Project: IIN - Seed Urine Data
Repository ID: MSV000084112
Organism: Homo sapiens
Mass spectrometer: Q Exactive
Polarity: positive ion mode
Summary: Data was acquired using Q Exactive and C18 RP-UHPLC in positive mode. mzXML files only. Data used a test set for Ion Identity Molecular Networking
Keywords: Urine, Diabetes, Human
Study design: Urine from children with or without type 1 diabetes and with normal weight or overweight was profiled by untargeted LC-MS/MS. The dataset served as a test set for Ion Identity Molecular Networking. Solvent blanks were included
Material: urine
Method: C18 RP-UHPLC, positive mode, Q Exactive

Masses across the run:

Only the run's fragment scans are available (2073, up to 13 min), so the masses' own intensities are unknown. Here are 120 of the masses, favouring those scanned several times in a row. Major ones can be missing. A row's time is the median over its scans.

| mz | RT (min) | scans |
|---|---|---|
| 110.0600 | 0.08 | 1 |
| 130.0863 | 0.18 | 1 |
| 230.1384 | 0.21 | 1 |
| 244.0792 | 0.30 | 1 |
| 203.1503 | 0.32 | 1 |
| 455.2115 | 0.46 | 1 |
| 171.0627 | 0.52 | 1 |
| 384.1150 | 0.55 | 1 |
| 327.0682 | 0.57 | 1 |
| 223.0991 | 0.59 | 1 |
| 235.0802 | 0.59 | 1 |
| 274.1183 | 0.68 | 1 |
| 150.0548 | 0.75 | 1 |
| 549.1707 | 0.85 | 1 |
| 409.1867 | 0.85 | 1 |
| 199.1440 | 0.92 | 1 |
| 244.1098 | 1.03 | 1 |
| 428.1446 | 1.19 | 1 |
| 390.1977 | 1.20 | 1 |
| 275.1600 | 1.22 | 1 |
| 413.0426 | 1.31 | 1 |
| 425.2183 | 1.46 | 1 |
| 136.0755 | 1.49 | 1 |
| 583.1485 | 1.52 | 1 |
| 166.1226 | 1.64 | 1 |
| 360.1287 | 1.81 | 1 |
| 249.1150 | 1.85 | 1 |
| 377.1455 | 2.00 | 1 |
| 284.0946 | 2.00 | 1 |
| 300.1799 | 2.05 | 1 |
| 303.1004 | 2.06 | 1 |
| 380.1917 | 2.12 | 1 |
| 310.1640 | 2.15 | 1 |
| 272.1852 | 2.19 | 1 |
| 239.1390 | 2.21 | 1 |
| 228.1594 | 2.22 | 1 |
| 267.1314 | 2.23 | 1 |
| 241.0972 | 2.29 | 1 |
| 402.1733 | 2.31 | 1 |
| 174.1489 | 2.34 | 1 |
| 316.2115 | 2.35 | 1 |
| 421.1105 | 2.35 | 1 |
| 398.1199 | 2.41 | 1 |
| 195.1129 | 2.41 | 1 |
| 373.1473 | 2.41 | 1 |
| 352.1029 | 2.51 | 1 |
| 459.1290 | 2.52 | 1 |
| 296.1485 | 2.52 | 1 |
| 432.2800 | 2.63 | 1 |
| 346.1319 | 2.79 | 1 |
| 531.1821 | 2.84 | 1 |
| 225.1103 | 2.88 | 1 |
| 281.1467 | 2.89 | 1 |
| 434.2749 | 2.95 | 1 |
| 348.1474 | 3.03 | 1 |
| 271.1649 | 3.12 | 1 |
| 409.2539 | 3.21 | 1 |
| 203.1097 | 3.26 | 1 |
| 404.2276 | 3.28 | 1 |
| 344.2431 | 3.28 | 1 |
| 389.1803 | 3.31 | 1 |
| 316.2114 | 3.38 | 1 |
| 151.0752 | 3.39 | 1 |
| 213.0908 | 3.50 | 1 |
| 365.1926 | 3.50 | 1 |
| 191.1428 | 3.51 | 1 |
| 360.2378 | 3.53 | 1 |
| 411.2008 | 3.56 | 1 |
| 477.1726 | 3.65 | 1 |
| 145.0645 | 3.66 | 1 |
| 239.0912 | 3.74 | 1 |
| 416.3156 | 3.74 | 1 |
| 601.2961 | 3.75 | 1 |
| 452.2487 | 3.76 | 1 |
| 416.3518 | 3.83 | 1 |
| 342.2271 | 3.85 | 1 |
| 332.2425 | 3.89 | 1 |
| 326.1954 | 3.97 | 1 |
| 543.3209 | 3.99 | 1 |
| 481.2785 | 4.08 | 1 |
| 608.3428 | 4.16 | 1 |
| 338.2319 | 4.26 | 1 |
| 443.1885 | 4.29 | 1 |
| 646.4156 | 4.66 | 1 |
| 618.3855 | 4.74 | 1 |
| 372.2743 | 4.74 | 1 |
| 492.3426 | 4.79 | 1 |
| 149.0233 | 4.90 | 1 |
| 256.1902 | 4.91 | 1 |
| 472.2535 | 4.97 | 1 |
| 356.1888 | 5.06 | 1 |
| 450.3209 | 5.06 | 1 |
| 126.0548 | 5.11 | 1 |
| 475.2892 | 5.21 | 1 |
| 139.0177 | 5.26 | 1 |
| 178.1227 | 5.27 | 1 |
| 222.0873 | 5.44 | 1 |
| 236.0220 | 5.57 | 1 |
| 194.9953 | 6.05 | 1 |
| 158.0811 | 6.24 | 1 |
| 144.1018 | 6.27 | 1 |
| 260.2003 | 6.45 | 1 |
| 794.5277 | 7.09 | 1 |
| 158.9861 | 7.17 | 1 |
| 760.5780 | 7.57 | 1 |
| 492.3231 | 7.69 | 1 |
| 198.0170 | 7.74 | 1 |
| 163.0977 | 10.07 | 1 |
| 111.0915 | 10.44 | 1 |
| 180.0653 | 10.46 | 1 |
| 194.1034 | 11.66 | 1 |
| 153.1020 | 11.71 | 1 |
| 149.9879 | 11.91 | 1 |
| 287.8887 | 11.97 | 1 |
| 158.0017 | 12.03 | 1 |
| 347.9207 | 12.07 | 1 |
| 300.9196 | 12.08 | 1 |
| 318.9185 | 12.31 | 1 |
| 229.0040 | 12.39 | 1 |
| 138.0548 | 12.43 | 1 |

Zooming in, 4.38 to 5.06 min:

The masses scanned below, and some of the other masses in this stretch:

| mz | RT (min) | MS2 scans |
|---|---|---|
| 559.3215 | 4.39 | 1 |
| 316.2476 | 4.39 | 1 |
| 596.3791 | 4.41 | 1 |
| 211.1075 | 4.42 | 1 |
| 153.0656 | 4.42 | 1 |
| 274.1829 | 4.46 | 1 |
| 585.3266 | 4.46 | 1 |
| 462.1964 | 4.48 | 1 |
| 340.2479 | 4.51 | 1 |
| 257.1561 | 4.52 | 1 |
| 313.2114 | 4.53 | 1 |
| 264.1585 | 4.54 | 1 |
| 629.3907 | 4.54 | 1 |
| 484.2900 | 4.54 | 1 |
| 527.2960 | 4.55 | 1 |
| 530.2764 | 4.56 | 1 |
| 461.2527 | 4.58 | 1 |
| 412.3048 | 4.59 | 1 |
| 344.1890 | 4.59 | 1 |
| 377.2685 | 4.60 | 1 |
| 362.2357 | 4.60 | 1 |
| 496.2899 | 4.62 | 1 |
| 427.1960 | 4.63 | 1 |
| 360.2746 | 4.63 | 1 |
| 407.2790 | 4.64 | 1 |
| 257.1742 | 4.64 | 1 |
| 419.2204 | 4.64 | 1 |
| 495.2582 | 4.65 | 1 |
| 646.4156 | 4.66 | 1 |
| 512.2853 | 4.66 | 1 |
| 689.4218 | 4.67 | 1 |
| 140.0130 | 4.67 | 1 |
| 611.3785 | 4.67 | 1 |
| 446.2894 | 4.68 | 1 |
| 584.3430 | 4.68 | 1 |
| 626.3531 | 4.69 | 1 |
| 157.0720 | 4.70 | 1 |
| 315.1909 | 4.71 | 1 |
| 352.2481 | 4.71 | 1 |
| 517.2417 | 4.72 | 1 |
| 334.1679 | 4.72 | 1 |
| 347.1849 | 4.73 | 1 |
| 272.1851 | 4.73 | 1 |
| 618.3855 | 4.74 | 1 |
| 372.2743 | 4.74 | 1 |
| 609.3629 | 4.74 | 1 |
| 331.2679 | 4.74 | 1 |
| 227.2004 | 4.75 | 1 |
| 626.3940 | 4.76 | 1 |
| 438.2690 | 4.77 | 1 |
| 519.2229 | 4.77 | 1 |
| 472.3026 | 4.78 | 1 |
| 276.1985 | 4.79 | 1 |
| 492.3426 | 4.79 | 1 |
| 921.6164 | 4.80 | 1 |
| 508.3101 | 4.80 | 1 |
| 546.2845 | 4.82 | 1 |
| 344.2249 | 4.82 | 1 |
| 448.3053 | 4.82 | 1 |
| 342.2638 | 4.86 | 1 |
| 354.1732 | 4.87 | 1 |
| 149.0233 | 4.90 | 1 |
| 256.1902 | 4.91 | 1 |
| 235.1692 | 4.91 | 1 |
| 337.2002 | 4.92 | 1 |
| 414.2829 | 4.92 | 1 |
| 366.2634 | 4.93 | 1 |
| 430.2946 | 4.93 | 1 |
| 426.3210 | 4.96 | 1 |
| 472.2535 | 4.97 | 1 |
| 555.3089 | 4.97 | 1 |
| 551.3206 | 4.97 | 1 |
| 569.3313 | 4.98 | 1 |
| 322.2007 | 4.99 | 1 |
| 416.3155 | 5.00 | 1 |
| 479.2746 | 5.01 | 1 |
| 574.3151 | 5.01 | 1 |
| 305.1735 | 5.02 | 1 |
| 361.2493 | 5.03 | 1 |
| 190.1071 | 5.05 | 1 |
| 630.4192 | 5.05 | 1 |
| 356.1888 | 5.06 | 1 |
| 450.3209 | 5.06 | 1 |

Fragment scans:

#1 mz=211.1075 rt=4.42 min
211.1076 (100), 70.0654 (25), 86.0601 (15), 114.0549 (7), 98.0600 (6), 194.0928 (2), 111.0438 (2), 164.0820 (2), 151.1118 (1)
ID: Tentatively Cyclic-Pro-hyp, O=C1C2CC(O)CN2C(=O)C2CCCN12 or a related isomer (C10H14N2O3, [M+H]+). Class: Carboxylic acids and derivatives.
Assigned peaks: 70.0654: C4H8N+; 86.0601: C4H8NO+; 98.0600: C5H8NO+; 111.0438: C6H7O2+; 114.0549: C5H8NO2+ (loss of C5H7NO); 211.1076: C10H15N2O3+ (precursor)

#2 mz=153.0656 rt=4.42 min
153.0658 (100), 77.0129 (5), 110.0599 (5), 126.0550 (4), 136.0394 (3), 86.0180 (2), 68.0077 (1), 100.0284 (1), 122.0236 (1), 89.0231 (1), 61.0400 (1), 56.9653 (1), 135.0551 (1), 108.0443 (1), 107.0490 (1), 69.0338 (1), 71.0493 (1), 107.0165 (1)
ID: Likely N1-Methyl-2-pyridone-5-carboxamide, Cn1cc(C(N)=O)ccc1=O (C7H8N2O2, [M+H]+).
Assigned peaks: 69.0338: C4H5O+ (loss of C3H4N2O); 71.0493: C4H7O+ (loss of C3H2N2O); 77.0129: C4HN2+ (loss of C3H8O2); 108.0443: C6H6NO+ (loss of CH3NO); 110.0599: C6H8NO+ (loss of HNCO); 122.0236: C6H4NO2+ (loss of CH5N); 126.0550: C6H8NO2+ (loss of HCN); 135.0551: C7H7N2O+ (loss of H2O); 136.0394: C7H6NO2+ (loss of NH3); 153.0658: C7H9N2O2+ (precursor)
Candidates for C7H8N2O2 [M+H]+, with the chance of each: N1-Methyl-2-pyridone-5-carboxamide, Cn1cc(C(N)=O)ccc1=O, p=0.85; not listed, p=0.15

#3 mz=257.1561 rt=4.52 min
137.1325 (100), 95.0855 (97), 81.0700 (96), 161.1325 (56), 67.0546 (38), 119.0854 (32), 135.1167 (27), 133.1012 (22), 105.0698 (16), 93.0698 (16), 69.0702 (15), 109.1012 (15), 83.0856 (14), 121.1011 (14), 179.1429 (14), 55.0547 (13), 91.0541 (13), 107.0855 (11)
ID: Ion formula probably C14H25O2S+.
Assigned peaks: 55.0547: C4H7+; 67.0546: C5H7+; 69.0702: C5H9+; 81.0700: C6H9+; 83.0856: C6H11+; 91.0541: C7H7+; 93.0698: C7H9+; 95.0855: C7H11+; 105.0698: C8H9+; 107.0855: C8H11+; 109.1012: C8H13+; 119.0854: C9H11+; 121.1011: C9H13+; 133.1012: C10H13+; 135.1167: C10H15+; 137.1325: C10H17+; 161.1325: C12H17+; 179.1429: C12H19O+ (loss of C2H6OS)

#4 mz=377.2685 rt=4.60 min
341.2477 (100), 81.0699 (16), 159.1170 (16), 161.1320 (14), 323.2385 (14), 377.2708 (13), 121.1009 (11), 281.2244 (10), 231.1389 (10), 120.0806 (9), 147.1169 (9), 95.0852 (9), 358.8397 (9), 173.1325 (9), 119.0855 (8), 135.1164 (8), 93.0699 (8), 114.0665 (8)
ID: [M+H-H2O]+ of C23H38O5; best candidate, uncertain: Norcholic acid, CC(CC(=O)O)C1CCC2C3C(O)CC4CC(O)CCC4(C)C3CC(O)C12C. Class: Steroids and steroid derivatives.
Assigned peaks: 81.0699: C6H9+; 93.0699: C7H9+; 95.0852: C7H11+; 119.0855: C9H11+; 121.1009: C9H13+; 135.1164: C10H15+; 147.1169: C11H15+; 159.1170: C12H15+; 161.1320: C12H17+; 173.1325: C13H17+; 231.1389: C15H19O2+; 341.2477: C23H33O2+ (loss of 2 H2O); 377.2708: C23H37O4+ (precursor)
Candidates, with the chance of each: Norcholic acid, CC(CC(=O)O)C1CCC2C3C(O)CC4CC(O)CCC4(C)C3CC(O)C12C as [M+H-H2O]+, p=0.55; Noravicholic acid, CC(CC(=O)O)C1C(O)CC2C3C(O)CC4CC(O)CCC4(C)C3CCC21C as [M+H-H2O]+, p=0.06; CC(CC(=O)O)C1CCC2C3C=CC4CC(O)CCC4(C)C3CC(O)C12C as [M+H]+, p=0.05; Norhyocholic acid, CC(CC(=O)O)C1CCC2C3C(O)C(O)C4CC(O)CCC4(C)C3CCC12C as [M+H-H2O]+, p=0.03; not listed, p=0.31

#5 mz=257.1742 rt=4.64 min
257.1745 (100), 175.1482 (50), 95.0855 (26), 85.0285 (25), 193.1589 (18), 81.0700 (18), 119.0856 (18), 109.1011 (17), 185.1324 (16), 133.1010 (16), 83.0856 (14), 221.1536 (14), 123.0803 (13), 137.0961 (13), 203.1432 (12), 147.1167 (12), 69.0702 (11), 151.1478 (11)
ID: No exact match. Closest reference: Dodecanedioic acid, O=C(O)CCCCCCCCCCC(=O)O ([M+H]+ 231.1591), shifted by +26.0157 (+C2H2). Likely C14H24O4, observed as [M+H]+. Most simply C2H2 more (two carbons and a double bond), position undetermined. The scaffold is a hypothesis.
Assigned peaks: 69.0702: C5H9+; 81.0700: C6H9+; 83.0856: C6H11+; 95.0855: C7H11+; 109.1011: C8H13+; 119.0856: C9H11+; 123.0803: C8H11O+; 133.1010: C10H13+; 137.0961: C9H13O+; 147.1167: C11H15+; 151.1478: C11H19+; 175.1482: C13H19+; 185.1324: C14H17+; 193.1589: C13H21O+ (loss of CH2O2 + H2O); 203.1432: C14H19O+ (loss of 3 H2O); 221.1536: C14H21O2+ (loss of 2 H2O); 257.1745: C14H25O4+ (precursor)

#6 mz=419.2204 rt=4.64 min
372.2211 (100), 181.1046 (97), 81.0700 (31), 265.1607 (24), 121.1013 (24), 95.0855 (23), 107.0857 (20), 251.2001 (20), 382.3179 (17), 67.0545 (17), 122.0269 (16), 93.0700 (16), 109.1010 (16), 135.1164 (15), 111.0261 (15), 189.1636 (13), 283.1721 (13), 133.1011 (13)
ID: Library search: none. Candidate ion formulas, none certain: C19H35N2O6S+, score 0.13. Low-mass fragments fit 135.1164 C10H15+, 133.1011 C10H13+, 121.1013 C9H13+, 109.1010 C8H13+, 107.0857 C8H11+, 95.0855 C7H11+, 93.0700 C7H9+, 81.0700 C6H9+, 67.0545 C5H7+.

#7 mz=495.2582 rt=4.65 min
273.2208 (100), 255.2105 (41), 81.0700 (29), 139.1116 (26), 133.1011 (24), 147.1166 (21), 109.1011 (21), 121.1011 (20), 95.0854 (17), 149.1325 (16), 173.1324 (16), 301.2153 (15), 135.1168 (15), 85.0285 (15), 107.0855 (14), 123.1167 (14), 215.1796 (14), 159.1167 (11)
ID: Composition C26H39O9+; not identified further.
Assigned peaks: 81.0700: C6H9+; 85.0285: C4H5O2+; 95.0854: C7H11+; 107.0855: C8H11+; 109.1011: C8H13+; 121.1011: C9H13+; 123.1167: C9H15+; 133.1011: C10H13+; 135.1168: C10H15+; 139.1116: C9H15O+; 147.1166: C11H15+; 149.1325: C11H17+; 159.1167: C12H15+; 173.1324: C13H17+; 215.1796: C16H23+; 255.2105: C19H27+; 273.2208: C19H29O+; 301.2153: C20H29O2+

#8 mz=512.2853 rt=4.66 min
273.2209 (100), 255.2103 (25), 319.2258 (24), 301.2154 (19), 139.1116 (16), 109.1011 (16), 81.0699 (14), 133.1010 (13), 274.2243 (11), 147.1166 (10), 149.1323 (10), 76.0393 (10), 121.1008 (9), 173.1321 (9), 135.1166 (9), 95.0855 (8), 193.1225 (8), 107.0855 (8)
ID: Ion C26H42NO9+, likely [M+NH4]+ of C26H38O9; structure open.
Assigned peaks: 81.0699: C6H9+; 95.0855: C7H11+; 107.0855: C8H11+; 109.1011: C8H13+; 121.1008: C9H13+; 133.1010: C10H13+; 135.1166: C10H15+; 139.1116: C9H15O+; 147.1166: C11H15+; 149.1323: C11H17+; 173.1321: C13H17+; 193.1225: C12H17O2+; 255.2103: C19H27+; 273.2209: C19H29O+; 301.2154: C20H29O2+; 319.2258: C20H31O3+

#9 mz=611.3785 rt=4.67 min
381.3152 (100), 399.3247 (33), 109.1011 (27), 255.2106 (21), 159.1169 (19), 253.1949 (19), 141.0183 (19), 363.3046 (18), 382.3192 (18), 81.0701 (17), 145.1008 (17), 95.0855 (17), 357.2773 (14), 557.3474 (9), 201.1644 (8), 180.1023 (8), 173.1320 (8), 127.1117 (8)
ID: Composition C33H55O10+; not identified further. Class: Steroids and steroid derivatives.
Assigned peaks: 81.0701: C6H9+; 95.0855: C7H11+; 109.1011: C8H13+; 127.1117: C8H15O+; 141.0183: C6H5O4+; 145.1008: C11H13+; 159.1169: C12H15+; 173.1320: C13H17+; 201.1644: C15H21+; 253.1949: C19H25+; 255.2106: C19H27+; 357.2773: C24H37O2+; 381.3152: C27H41O+; 399.3247: C27H43O2+; 557.3474: C33H49O7+ (loss of 3 H2O)

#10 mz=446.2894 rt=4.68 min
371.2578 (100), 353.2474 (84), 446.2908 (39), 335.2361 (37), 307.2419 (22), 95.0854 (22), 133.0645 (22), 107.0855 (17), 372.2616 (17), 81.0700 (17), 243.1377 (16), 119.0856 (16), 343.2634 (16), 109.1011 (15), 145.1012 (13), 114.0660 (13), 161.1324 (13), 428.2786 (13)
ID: Composition C26H40NO5+; not identified further. Class: Steroids and steroid derivatives.
Assigned peaks: 81.0700: C6H9+; 95.0854: C7H11+; 107.0855: C8H11+; 109.1011: C8H13+; 119.0856: C9H11+; 133.0645: C9H9O+; 145.1012: C11H13+; 161.1324: C12H17+; 243.1377: C16H19O2+; 307.2419: C23H31+; 335.2361: C24H31O+; 343.2634: C23H35O2+; 353.2474: C24H33O2+ (loss of C2H7NO3); 371.2578: C24H35O3+ (loss of C2H5NO2); 428.2786: C26H38NO4+ (loss of H2O); 446.2908: C26H40NO5+ (precursor)

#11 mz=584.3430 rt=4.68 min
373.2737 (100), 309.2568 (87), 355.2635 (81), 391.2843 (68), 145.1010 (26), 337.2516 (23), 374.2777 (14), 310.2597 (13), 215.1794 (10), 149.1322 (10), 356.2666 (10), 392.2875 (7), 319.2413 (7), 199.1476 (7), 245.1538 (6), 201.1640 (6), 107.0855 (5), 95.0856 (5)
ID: Ion C30H50NO10+, likely [M+NH4]+ of C30H46O10; structure open. Class: Steroids and steroid derivatives.
Assigned peaks: 95.0856: C7H11+; 107.0855: C8H11+; 145.1010: C11H13+; 149.1322: C11H17+; 199.1476: C15H19+; 201.1640: C15H21+; 215.1794: C16H23+; 245.1538: C16H21O2+; 309.2568: C23H33+; 319.2413: C24H31+; 355.2635: C24H35O2+; 373.2737: C24H37O3+; 391.2843: C24H39O4+

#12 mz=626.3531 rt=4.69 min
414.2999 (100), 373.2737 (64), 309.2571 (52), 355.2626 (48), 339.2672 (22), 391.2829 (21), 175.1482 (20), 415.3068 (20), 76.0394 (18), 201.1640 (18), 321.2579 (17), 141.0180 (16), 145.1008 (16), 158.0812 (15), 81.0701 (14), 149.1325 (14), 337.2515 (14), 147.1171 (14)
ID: Ion formula probably C32H52NO11+. Class: Steroids and steroid derivatives.
Assigned peaks: 76.0394: C2H6NO2+; 81.0701: C6H9+; 141.0180: C6H5O4+; 145.1008: C11H13+; 147.1171: C11H15+; 149.1325: C11H17+; 158.0812: C7H12NO3+; 175.1482: C13H19+; 201.1640: C15H21+; 309.2571: C23H33+; 321.2579: C24H33+; 337.2515: C24H33O+; 339.2672: C24H35O+; 355.2626: C24H35O2+; 373.2737: C24H37O3+; 391.2829: C24H39O4+; 414.2999: C26H40NO3+; 415.3068: C23H43O6+
Candidates for C32H51NO11 [M+H]+, with the chance of each: Glycochenodeoxycholic acid 3-glucuronide, CC(CCC(=O)NCC(=O)O)C1CCC2C3C(O)CC4CC(OC5OC(C(=O)O)C(O)C(O)C5O)CCC4(C)C3CCC12C, p=0.31; CC(CCC(=O)NCC(=O)O)C1CCC2C3CCC4CC(OC5OC(C(=O)O)C(O)C(O)C5O)CCC4(C)C3CC(O)C12C (in silico), p=0.04; not listed, p=0.65

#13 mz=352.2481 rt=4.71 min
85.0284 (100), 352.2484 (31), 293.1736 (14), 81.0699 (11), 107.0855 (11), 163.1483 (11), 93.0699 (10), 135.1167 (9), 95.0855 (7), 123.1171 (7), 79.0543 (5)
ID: acylcarnitine; CAR 13:3; C20H33NO4; [M+H]+.
Assigned peaks: 79.0543: C6H7+; 81.0699: C6H9+; 85.0284: C4H5O2+; 93.0699: C7H9+; 95.0855: C7H11+; 107.0855: C8H11+; 123.1171: C9H15+; 135.1167: C10H15+; 163.1483: C12H19+; 293.1736: C17H25O4+ (loss of C3H9N); 352.2484: C20H34NO4+ (precursor)

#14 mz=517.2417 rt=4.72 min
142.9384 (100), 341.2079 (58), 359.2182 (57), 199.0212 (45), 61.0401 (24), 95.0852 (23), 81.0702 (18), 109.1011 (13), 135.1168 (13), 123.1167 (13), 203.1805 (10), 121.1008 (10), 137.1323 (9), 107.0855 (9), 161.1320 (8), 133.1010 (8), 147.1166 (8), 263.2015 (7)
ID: Comes out with scan 8, and the two masses fit one molecule, C26H38O9, as [M+NH4]+ there and [M+Na]+ here. That would make the ion C26H38NaO9+.
Assigned peaks: 81.0702: C6H9+; 95.0852: C7H11+; 107.0855: C8H11+; 109.1011: C8H13+; 121.1008: C9H13+; 123.1167: C9H15+; 133.1010: C10H13+; 135.1168: C10H15+; 137.1323: C10H17+; 147.1166: C11H15+; 161.1320: C12H17+; 199.0212: C6H8NaO6+; 263.2015: C17H27O2+; 341.2079: C20H30NaO3+; 359.2182: C20H32NaO4+

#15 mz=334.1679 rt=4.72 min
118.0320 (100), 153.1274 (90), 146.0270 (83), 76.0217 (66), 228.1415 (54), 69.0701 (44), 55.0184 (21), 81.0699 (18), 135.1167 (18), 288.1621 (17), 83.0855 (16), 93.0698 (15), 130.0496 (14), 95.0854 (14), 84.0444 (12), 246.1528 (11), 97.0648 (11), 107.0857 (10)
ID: Ion C15H28NO5S+, likely [M+H]+ of C15H27NO5S; structure open. Class: Carboxylic acids and derivatives.
Assigned peaks: 55.0184: C3H3O+; 69.0701: C5H9+; 76.0217: C2H6NS+; 81.0699: C6H9+; 83.0855: C6H11+; 84.0444: C4H6NO+; 93.0698: C7H9+; 95.0854: C7H11+; 97.0648: C6H9O+; 107.0857: C8H11+; 118.0320: C4H8NOS+; 130.0496: C5H8NO3+; 135.1167: C10H15+; 146.0270: C5H8NO2S+; 153.1274: C10H17O+; 228.1415: C12H22NOS+; 246.1528: C12H24NO2S+ (loss of C3H4O3); 288.1621: C14H26NO3S+ (loss of CH2O2)
Candidates for C15H27NO5S [M+H]+, with the chance of each: CCCCCCCC(CC(=O)O)SCC(NC(C)=O)C(=O)O (in silico), p=0.11; CCCCCCCC(O)CC(=O)SCC(NC(C)=O)C(=O)O (in silico), p=0.04; not listed, p=0.85

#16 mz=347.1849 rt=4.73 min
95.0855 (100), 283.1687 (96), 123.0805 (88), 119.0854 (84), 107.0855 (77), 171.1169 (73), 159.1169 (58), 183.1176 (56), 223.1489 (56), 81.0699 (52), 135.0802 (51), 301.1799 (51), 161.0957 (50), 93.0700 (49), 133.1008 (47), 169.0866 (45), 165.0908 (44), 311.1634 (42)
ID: Composition C20H27O5+; not identified further.
Assigned peaks: 81.0699: C6H9+; 93.0700: C7H9+; 95.0855: C7H11+; 107.0855: C8H11+; 119.0854: C9H11+; 123.0805: C8H11O+; 133.1008: C10H13+; 135.0802: C9H11O+; 159.1169: C12H15+; 161.0957: C11H13O+; 165.0908: C10H13O2+; 169.0866: C9H13O3+; 171.1169: C13H15+; 183.1176: C14H15+; 223.1489: C17H19+; 283.1687: C19H23O2+ (loss of CH2O2 + H2O); 301.1799: C19H25O3+ (loss of CH2O2); 311.1634: C20H23O3+ (loss of 2 H2O)

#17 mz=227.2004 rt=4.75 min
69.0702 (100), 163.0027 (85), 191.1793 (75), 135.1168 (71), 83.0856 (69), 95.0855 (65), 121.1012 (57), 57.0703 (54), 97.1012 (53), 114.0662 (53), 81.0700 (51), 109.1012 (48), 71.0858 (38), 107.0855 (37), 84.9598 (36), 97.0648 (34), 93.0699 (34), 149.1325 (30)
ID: Composition C14H27O2+; not identified further. Possibly formed in the source.
Assigned peaks: 57.0703: C4H9+; 69.0702: C5H9+; 71.0858: C5H11+; 81.0700: C6H9+; 83.0856: C6H11+; 93.0699: C7H9+; 95.0855: C7H11+; 97.0648: C6H9O+; 97.1012: C7H13+; 107.0855: C8H11+; 109.1012: C8H13+; 121.1012: C9H13+; 149.1325: C11H17+; 191.1793: C14H23+ (loss of 2 H2O)

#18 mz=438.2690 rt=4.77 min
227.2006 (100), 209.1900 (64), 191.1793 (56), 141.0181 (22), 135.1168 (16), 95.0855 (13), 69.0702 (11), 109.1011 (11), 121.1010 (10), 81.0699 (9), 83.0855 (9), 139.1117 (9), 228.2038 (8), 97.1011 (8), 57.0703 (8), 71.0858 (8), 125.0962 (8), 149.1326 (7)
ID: Ion C20H40NO9+, likely [M+NH4]+ of C20H36O9; structure open. Class: Fatty Acyls.
Assigned peaks: 57.0703: C4H9+; 69.0702: C5H9+; 71.0858: C5H11+; 81.0699: C6H9+; 83.0855: C6H11+; 95.0855: C7H11+; 97.1011: C7H13+; 109.1011: C8H13+; 121.1010: C9H13+; 125.0962: C8H13O+; 135.1168: C10H15+; 139.1117: C9H15O+; 141.0181: C6H5O4+; 149.1326: C11H17+; 191.1793: C14H23+; 209.1900: C14H25O+; 227.2006: C14H27O2+

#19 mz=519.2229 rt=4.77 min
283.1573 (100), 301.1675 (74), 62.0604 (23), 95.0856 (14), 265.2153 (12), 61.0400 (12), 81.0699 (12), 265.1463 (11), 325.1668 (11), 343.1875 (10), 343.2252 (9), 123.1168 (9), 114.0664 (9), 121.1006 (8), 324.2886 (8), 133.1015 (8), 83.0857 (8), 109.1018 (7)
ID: Ion formula probably C27H35O10+. Another ion of the same compound would help confirm this. Much of the strong signal is not assigned to this ion.

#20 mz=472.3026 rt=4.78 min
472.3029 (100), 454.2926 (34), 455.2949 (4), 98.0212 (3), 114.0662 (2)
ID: Likely Glycoursodeoxycholic acid, CC(CCC(=O)NCC(=O)O)C1CCC2C3C(O)CC4CC(O)CCC4(C)C3CCC12C or a close isomer (C26H43NO5, [M+Na]+). Class: Steroids and steroid derivatives.
Assigned peaks: 98.0212: C2H5NNaO2+; 454.2926: C26H41NNaO4+ (loss of H2O); 472.3029: C26H43NNaO5+ (precursor)
Candidates for C26H43NO5 [M+Na]+, with the chance of each: Glycoursodeoxycholic acid, CC(CCC(=O)NCC(=O)O)C1CCC2C3C(O)CC4CC(O)CCC4(C)C3CCC12C, p=0.22; Glycohyodeoxycholic acid, CC(CCC(=O)NCC(=O)O)C1CCC2C3CC(O)C4CC(O)CCC4(C)C3CCC12C, p=0.07; glycodeoxycholic acid, CC(CCC(=O)NCC(=O)O)C1CCC2C3CCC4CC(O)CCC4(C)C3CC(O)C12C, p=0.06; not listed, p=0.65

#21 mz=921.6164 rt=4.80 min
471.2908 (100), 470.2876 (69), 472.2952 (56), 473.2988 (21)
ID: Comes out with scan 20, and the two masses fit one molecule, C26H43NO5, as [M+Na]+ there and [2M+Na]+ here. That would make the ion C52H86N2NaO10+.
Assigned peaks: 470.2876: C26H41NNaO5+
Candidates for C26H43NO5 [2M+Na]+, with the chance of each: glycodeoxycholic acid, CC(CCC(=O)NCC(=O)O)C1CCC2C3CCC4CC(O)CCC4(C)C3CC(O)C12C, p=0.06; Glycoursodeoxycholic acid, CC(CCC(=O)NCC(=O)O)C1CCC2C3C(O)CC4CC(O)CCC4(C)C3CCC12C, p=0.05; Glycohyodeoxycholic acid, CC(CCC(=O)NCC(=O)O)C1CCC2C3CC(O)C4CC(O)CCC4(C)C3CCC12C, p=0.03; not listed, p=0.86

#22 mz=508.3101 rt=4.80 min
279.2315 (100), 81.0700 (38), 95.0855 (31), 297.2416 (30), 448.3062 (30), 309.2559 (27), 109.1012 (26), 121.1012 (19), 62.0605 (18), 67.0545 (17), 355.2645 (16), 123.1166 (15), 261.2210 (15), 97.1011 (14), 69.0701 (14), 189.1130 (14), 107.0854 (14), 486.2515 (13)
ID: Ion C24H46NO10+, likely [M+NH4]+ of C24H42O10; structure open. Class: Fatty Acyls.
Assigned peaks: 67.0545: C5H7+; 69.0701: C5H9+; 81.0700: C6H9+; 95.0855: C7H11+; 97.1011: C7H13+; 107.0854: C8H11+; 109.1012: C8H13+; 121.1012: C9H13+; 123.1166: C9H15+; 189.1130: C9H17O4+; 261.2210: C18H29O+; 279.2315: C18H31O2+; 297.2416: C18H33O3+
Candidates for C24H42O10 [M+NH4]+, with the chance of each: 12-Hydroxy-13-O-glucuronoside-octadec-9Z-enoate, CCCCCC(O)C(CC=CCCCCCCCC(=O)O)OC1OC(C(=O)O)C(O)C(O)C1O, p=0.11; 12-O-Glucuronoside-13-hydroxyoctadec-9Z-enoate, CCCCCC(OC1OC(C(=O)O)C(O)C(O)C1O)C(O)CC=CCCCCCCCC(=O)O, p=0.11; 9-Hydroxy-10-O-glucuronoside-12Z-octadecenoate, CCCCCC=CCC(OC1OC(C(=O)O)C(O)C(O)C1O)C(O)CCCCCCCC(=O)O, p=0.06; 10-Hydroxy-octadec-12Z-enoate-9-glucuronide, CCCCCC=CCC(O)C(CCCCCCCC(=O)O)OC1OC(C(=O)O)C(O)C(O)C1O, p=0.04; not listed, p=0.68

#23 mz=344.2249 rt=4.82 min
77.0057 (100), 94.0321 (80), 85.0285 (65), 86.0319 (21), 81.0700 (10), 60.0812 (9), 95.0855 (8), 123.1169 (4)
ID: Composition C18H34NO3S+; not identified further.
Assigned peaks: 60.0812: C3H10N+; 77.0057: C2H5OS+; 81.0700: C6H9+; 85.0285: C4H5O2+; 94.0321: C2H8NOS+; 95.0855: C7H11+; 123.1169: C9H15+

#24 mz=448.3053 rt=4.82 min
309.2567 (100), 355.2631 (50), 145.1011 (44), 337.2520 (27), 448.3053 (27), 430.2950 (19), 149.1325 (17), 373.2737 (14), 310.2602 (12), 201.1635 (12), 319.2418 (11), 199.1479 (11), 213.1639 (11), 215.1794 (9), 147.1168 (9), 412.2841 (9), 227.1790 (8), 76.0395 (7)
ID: Composition C26H42NO5+; not identified further. Class: Steroids and steroid derivatives.
Assigned peaks: 76.0395: C2H6NO2+; 145.1011: C11H13+; 147.1168: C11H15+; 149.1325: C11H17+; 199.1479: C15H19+; 201.1635: C15H21+; 213.1639: C16H21+; 215.1794: C16H23+; 227.1790: C17H23+; 309.2567: C23H33+; 319.2418: C24H31+; 337.2520: C24H33O+; 355.2631: C24H35O2+ (loss of C2H7NO3); 373.2737: C24H37O3+ (loss of C2H5NO2); 412.2841: C26H38NO3+ (loss of 2 H2O); 430.2950: C26H40NO4+ (loss of H2O); 448.3053: C26H42NO5+ (precursor)

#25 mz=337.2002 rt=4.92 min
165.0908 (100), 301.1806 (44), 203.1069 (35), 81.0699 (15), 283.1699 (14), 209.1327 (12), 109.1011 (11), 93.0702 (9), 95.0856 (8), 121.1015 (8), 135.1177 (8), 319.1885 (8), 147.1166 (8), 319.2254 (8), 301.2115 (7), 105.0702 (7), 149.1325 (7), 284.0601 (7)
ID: Composition C19H29O5+; not identified further.
Assigned peaks: 81.0699: C6H9+; 93.0702: C7H9+; 95.0856: C7H11+; 105.0702: C8H9+; 109.1011: C8H13+; 121.1015: C9H13+; 135.1177: C10H15+; 147.1166: C11H15+; 149.1325: C11H17+; 165.0908: C10H13O2+; 203.1069: C13H15O2+; 209.1327: C16H17+; 283.1699: C19H23O2+ (loss of 3 H2O); 301.1806: C19H25O3+ (loss of 2 H2O)

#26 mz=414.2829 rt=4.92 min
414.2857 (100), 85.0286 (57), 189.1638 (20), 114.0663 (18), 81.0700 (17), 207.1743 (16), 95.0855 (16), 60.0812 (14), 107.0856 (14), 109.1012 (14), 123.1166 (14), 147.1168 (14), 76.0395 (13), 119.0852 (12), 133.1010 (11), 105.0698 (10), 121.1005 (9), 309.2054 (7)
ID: acylcarnitine; CAR 15:2;O2; C22H39NO6; [M+H]+.
Assigned peaks: 60.0812: C3H10N+; 76.0395: C2H6NO2+; 81.0700: C6H9+; 85.0286: C4H5O2+; 95.0855: C7H11+; 105.0698: C8H9+; 107.0856: C8H11+; 109.1012: C8H13+; 119.0852: C9H11+; 121.1005: C9H13+; 123.1166: C9H15+; 133.1010: C10H13+; 147.1168: C11H15+; 189.1638: C14H21+; 207.1743: C14H23O+; 309.2054: C18H29O4+; 414.2857: C22H40NO6+ (precursor)

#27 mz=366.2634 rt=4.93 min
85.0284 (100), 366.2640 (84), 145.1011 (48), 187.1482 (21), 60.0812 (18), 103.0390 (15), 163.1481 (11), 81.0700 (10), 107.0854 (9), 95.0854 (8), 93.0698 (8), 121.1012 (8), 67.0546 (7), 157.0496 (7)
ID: Composition C21H36NO4+; not identified further. Class: Fatty Acyls.
Assigned peaks: 60.0812: C3H10N+; 67.0546: C5H7+; 81.0700: C6H9+; 85.0284: C4H5O2+; 93.0698: C7H9+; 95.0854: C7H11+; 103.0390: C4H7O3+; 107.0854: C8H11+; 121.1012: C9H13+; 145.1011: C11H13+; 157.0496: C7H9O4+; 163.1481: C12H19+; 187.1482: C14H19+; 366.2640: C21H36NO4+ (precursor)

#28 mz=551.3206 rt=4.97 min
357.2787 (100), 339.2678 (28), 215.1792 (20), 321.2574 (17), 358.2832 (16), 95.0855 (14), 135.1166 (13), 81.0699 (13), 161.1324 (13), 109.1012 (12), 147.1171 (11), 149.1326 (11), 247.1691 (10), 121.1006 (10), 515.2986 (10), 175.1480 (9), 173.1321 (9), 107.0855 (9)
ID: Composition C30H47O9+; not identified further. Class: Steroids and steroid derivatives.
Assigned peaks: 81.0699: C6H9+; 95.0855: C7H11+; 107.0855: C8H11+; 109.1012: C8H13+; 121.1006: C9H13+; 135.1166: C10H15+; 147.1171: C11H15+; 149.1326: C11H17+; 161.1324: C12H17+; 173.1321: C13H17+; 175.1480: C13H19+; 215.1792: C16H23+; 247.1691: C16H23O2+; 321.2574: C24H33+; 339.2678: C24H35O+; 357.2787: C24H37O2+; 515.2986: C30H43O7+ (loss of 2 H2O)

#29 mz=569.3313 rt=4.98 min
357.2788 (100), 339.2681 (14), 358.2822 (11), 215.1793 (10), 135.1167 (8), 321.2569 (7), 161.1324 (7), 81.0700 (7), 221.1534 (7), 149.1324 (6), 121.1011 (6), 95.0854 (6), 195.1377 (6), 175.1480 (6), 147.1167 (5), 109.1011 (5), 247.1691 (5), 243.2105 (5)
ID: Likely CC(CCC(=O)O)C1CCC2C3C(O)CC4CC(OC5OC(C(=O)O)C(O)C(O)C5O)CCC4(C)C3CCC12C or a close isomer (C30H48O10, [M+H]+). Class: Steroids and steroid derivatives.
Assigned peaks: 81.0700: C6H9+; 95.0854: C7H11+; 109.1011: C8H13+; 121.1011: C9H13+; 135.1167: C10H15+; 147.1167: C11H15+; 149.1324: C11H17+; 161.1324: C12H17+; 175.1480: C13H19+; 195.1377: C12H19O2+; 215.1793: C16H23+; 221.1534: C14H21O2+; 243.2105: C18H27+; 247.1691: C16H23O2+; 339.2681: C24H35O+; 357.2788: C24H37O2+

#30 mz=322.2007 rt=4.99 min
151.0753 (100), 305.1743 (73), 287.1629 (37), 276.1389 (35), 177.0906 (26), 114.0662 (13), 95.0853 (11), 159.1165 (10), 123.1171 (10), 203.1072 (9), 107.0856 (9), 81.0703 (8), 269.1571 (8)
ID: Ion C18H28NO4+, likely [M+NH4]+ of C18H24O4; structure open.
Assigned peaks: 81.0703: C6H9+; 95.0853: C7H11+; 107.0856: C8H11+; 123.1171: C9H15+; 151.0753: C9H11O2+; 159.1165: C12H15+; 177.0906: C11H13O2+; 203.1072: C13H15O2+; 287.1629: C18H23O3+ (loss of H2O + NH3); 305.1743: C18H25O4+ (loss of NH3)
Candidates for C18H24O4 [M+NH4]+, with the chance of each: CC(=CCCC1(C)CCc2cc(O)c(C)c(C)c2O1)C(=O)O (in silico), p=0.15; not listed, p=0.85

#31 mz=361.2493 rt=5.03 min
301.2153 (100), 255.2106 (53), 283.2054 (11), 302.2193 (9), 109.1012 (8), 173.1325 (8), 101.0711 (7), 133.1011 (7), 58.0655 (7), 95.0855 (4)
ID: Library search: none. Candidate ion formulas, none certain: C21H33N2O3+, score 0.14. Low-mass fragments fit 173.1325 C13H17+, 133.1011 C10H13+, 109.1012 C8H13+, 101.0711 C4H9N2O+, 58.0655 C3H8N+.

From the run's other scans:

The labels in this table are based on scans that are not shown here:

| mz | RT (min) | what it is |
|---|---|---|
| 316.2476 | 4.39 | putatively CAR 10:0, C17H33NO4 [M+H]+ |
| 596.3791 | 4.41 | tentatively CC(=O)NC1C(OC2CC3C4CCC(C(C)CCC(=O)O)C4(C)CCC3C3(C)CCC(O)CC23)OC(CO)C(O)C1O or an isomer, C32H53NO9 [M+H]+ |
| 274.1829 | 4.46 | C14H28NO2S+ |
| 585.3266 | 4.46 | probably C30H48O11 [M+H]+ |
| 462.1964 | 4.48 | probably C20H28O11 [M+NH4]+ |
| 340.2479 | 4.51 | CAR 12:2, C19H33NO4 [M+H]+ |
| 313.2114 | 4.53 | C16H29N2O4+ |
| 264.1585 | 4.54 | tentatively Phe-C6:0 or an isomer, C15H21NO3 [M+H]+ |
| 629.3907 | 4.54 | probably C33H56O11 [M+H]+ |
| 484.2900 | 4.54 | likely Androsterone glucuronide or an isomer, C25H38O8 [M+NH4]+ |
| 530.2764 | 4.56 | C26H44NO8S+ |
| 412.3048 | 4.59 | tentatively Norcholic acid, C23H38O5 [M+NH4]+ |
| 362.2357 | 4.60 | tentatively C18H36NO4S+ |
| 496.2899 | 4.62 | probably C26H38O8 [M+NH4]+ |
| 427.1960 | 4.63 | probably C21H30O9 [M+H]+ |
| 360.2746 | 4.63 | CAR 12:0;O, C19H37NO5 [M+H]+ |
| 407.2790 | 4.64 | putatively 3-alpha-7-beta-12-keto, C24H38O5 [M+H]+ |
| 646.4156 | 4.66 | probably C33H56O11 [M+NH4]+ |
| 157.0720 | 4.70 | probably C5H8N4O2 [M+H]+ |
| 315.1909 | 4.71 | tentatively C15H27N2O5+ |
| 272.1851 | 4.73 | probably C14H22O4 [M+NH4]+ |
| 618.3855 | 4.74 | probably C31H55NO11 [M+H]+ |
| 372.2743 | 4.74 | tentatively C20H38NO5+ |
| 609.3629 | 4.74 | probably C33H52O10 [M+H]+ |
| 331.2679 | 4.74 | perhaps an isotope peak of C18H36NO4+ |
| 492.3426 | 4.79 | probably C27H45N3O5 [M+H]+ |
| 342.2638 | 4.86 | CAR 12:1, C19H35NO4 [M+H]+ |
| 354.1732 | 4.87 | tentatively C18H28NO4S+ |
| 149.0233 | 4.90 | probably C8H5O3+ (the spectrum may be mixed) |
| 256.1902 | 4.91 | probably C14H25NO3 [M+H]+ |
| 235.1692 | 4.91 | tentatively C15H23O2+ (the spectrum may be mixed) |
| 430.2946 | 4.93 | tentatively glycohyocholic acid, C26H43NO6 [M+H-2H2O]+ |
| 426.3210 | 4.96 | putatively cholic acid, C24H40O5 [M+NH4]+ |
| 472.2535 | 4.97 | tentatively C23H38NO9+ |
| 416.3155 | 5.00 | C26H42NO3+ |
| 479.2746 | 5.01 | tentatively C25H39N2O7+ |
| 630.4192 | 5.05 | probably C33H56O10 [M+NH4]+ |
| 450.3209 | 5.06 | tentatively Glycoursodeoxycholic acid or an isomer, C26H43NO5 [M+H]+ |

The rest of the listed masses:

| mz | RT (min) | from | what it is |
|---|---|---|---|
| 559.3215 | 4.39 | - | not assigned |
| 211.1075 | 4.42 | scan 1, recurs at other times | tentatively Cyclic-Pro-hyp or an isomer, C10H14N2O3 [M+H]+ (perhaps background, or a peak's tail) |
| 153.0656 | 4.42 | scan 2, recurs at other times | likely N1-Methyl-2-pyridone-5-carboxamide, C7H8N2O2 [M+H]+ (perhaps background, or a peak's tail) |
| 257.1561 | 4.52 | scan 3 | tentatively C14H25O2S+ |
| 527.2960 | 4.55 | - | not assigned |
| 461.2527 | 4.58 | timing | probably [M+H-H2O]+ of the molecule that gives 496.2899 (C26H38O8) |
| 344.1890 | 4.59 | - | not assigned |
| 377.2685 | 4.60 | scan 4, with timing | probably [M+H-H2O]+ of the molecule that gives 412.3048 (tentatively Norcholic acid) |
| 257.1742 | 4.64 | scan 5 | probably C14H24O4 [M+H]+ |
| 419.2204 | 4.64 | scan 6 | not assigned |
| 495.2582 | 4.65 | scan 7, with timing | probably [M+H]+ of the molecule that gives 512.2853 (C26H38O9) |
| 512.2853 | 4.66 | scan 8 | probably C26H38O9 [M+NH4]+ |
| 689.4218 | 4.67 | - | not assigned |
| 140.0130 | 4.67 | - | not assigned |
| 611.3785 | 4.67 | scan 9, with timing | probably [M+H-H2O]+ of the molecule that gives 646.4156 (C33H56O11) |
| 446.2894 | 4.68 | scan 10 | C26H40NO5+ |
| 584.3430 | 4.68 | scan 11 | probably C30H46O10 [M+NH4]+ |
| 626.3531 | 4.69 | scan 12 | tentatively C32H52NO11+ |
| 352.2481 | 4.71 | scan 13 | CAR 13:3, C20H33NO4 [M+H]+ |
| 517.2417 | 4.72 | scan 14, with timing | probably [M+Na]+ of the molecule that gives 512.2853 (C26H38O9) |
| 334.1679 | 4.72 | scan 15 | probably C15H27NO5S [M+H]+ |
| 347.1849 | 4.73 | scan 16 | C20H27O5+ |
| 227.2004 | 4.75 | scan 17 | C14H27O2+ |
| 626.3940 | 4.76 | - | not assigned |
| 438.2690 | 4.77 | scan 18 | probably C20H36O9 [M+NH4]+ |
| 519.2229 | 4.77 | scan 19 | tentatively C27H35O10+ (the spectrum may be mixed) |
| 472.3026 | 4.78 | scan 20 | likely Glycoursodeoxycholic acid or an isomer, C26H43NO5 [M+Na]+ |
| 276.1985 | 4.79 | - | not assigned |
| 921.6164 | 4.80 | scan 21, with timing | probably [2M+Na]+ of the molecule that gives 472.3026 (likely Glycoursodeoxycholic acid or an isomer) |
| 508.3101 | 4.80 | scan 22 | probably C24H42O10 [M+NH4]+ |
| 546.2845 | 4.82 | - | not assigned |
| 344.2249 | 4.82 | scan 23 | C18H34NO3S+ |
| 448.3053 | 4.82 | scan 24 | C26H42NO5+ |
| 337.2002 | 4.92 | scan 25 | C19H29O5+ |
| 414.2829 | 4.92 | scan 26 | CAR 15:2;O2, C22H39NO6 [M+H]+ |
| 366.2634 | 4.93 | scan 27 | C21H36NO4+ |
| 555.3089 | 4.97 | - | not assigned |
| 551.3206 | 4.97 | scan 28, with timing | probably [M+H-H2O]+ of the molecule that gives 569.3313 (C30H48O10) |
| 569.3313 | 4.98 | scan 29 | likely CC(CCC(=O)O)C1CCC2C3C(O)CC4CC(OC5OC(C(=O)O)C(O)C(O)C5O)CCC4(C)C3CCC12C or an isomer, C30H48O10 [M+H]+ |
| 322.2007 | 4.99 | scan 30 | probably C18H24O4 [M+NH4]+ |
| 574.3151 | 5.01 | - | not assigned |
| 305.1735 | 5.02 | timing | probably [M+H]+ of the molecule that gives 322.2007 (C18H24O4) |
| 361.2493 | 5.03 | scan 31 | not assigned |
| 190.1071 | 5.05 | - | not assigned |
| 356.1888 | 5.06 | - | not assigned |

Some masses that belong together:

- At 4.59 min, 2 masses probably come from one molecule, tentatively Norcholic acid (C23H38O5): 412.3048 [M+NH4]+ and 377.2685 [M+H-H2O]+.
- At 4.62 min, 2 masses probably come from one molecule, C26H38O8: 496.2899 [M+NH4]+ and 461.2527 [M+H-H2O]+.
- At 4.66 min, 2 masses probably come from one molecule, C33H56O11: 646.4156 [M+NH4]+ and 611.3785 [M+H-H2O]+.
- At 4.66 min, 3 masses probably come from one molecule, C26H38O9: 512.2853 [M+NH4]+, 495.2582 [M+H]+ and 517.2417 [M+Na]+.
- At 4.78 min, 2 masses probably come from one molecule, likely Glycoursodeoxycholic acid or an isomer (C26H43NO5): 472.3026 [M+Na]+ and 921.6164 [2M+Na]+.
- At 4.98 min, 2 masses probably come from one molecule, likely CC(CCC(=O)O)C1CCC2C3C(O)CC4CC(OC5OC(C(=O)O)C(O)C(O)C5O)CCC4(C)C3CCC12C or an isomer (C30H48O10): 569.3313 [M+H]+ and 551.3206 [M+H-H2O]+.
- At 4.99 min, 2 masses probably come from one molecule, C18H24O4: 322.2007 [M+NH4]+ and 305.1735 [M+H]+.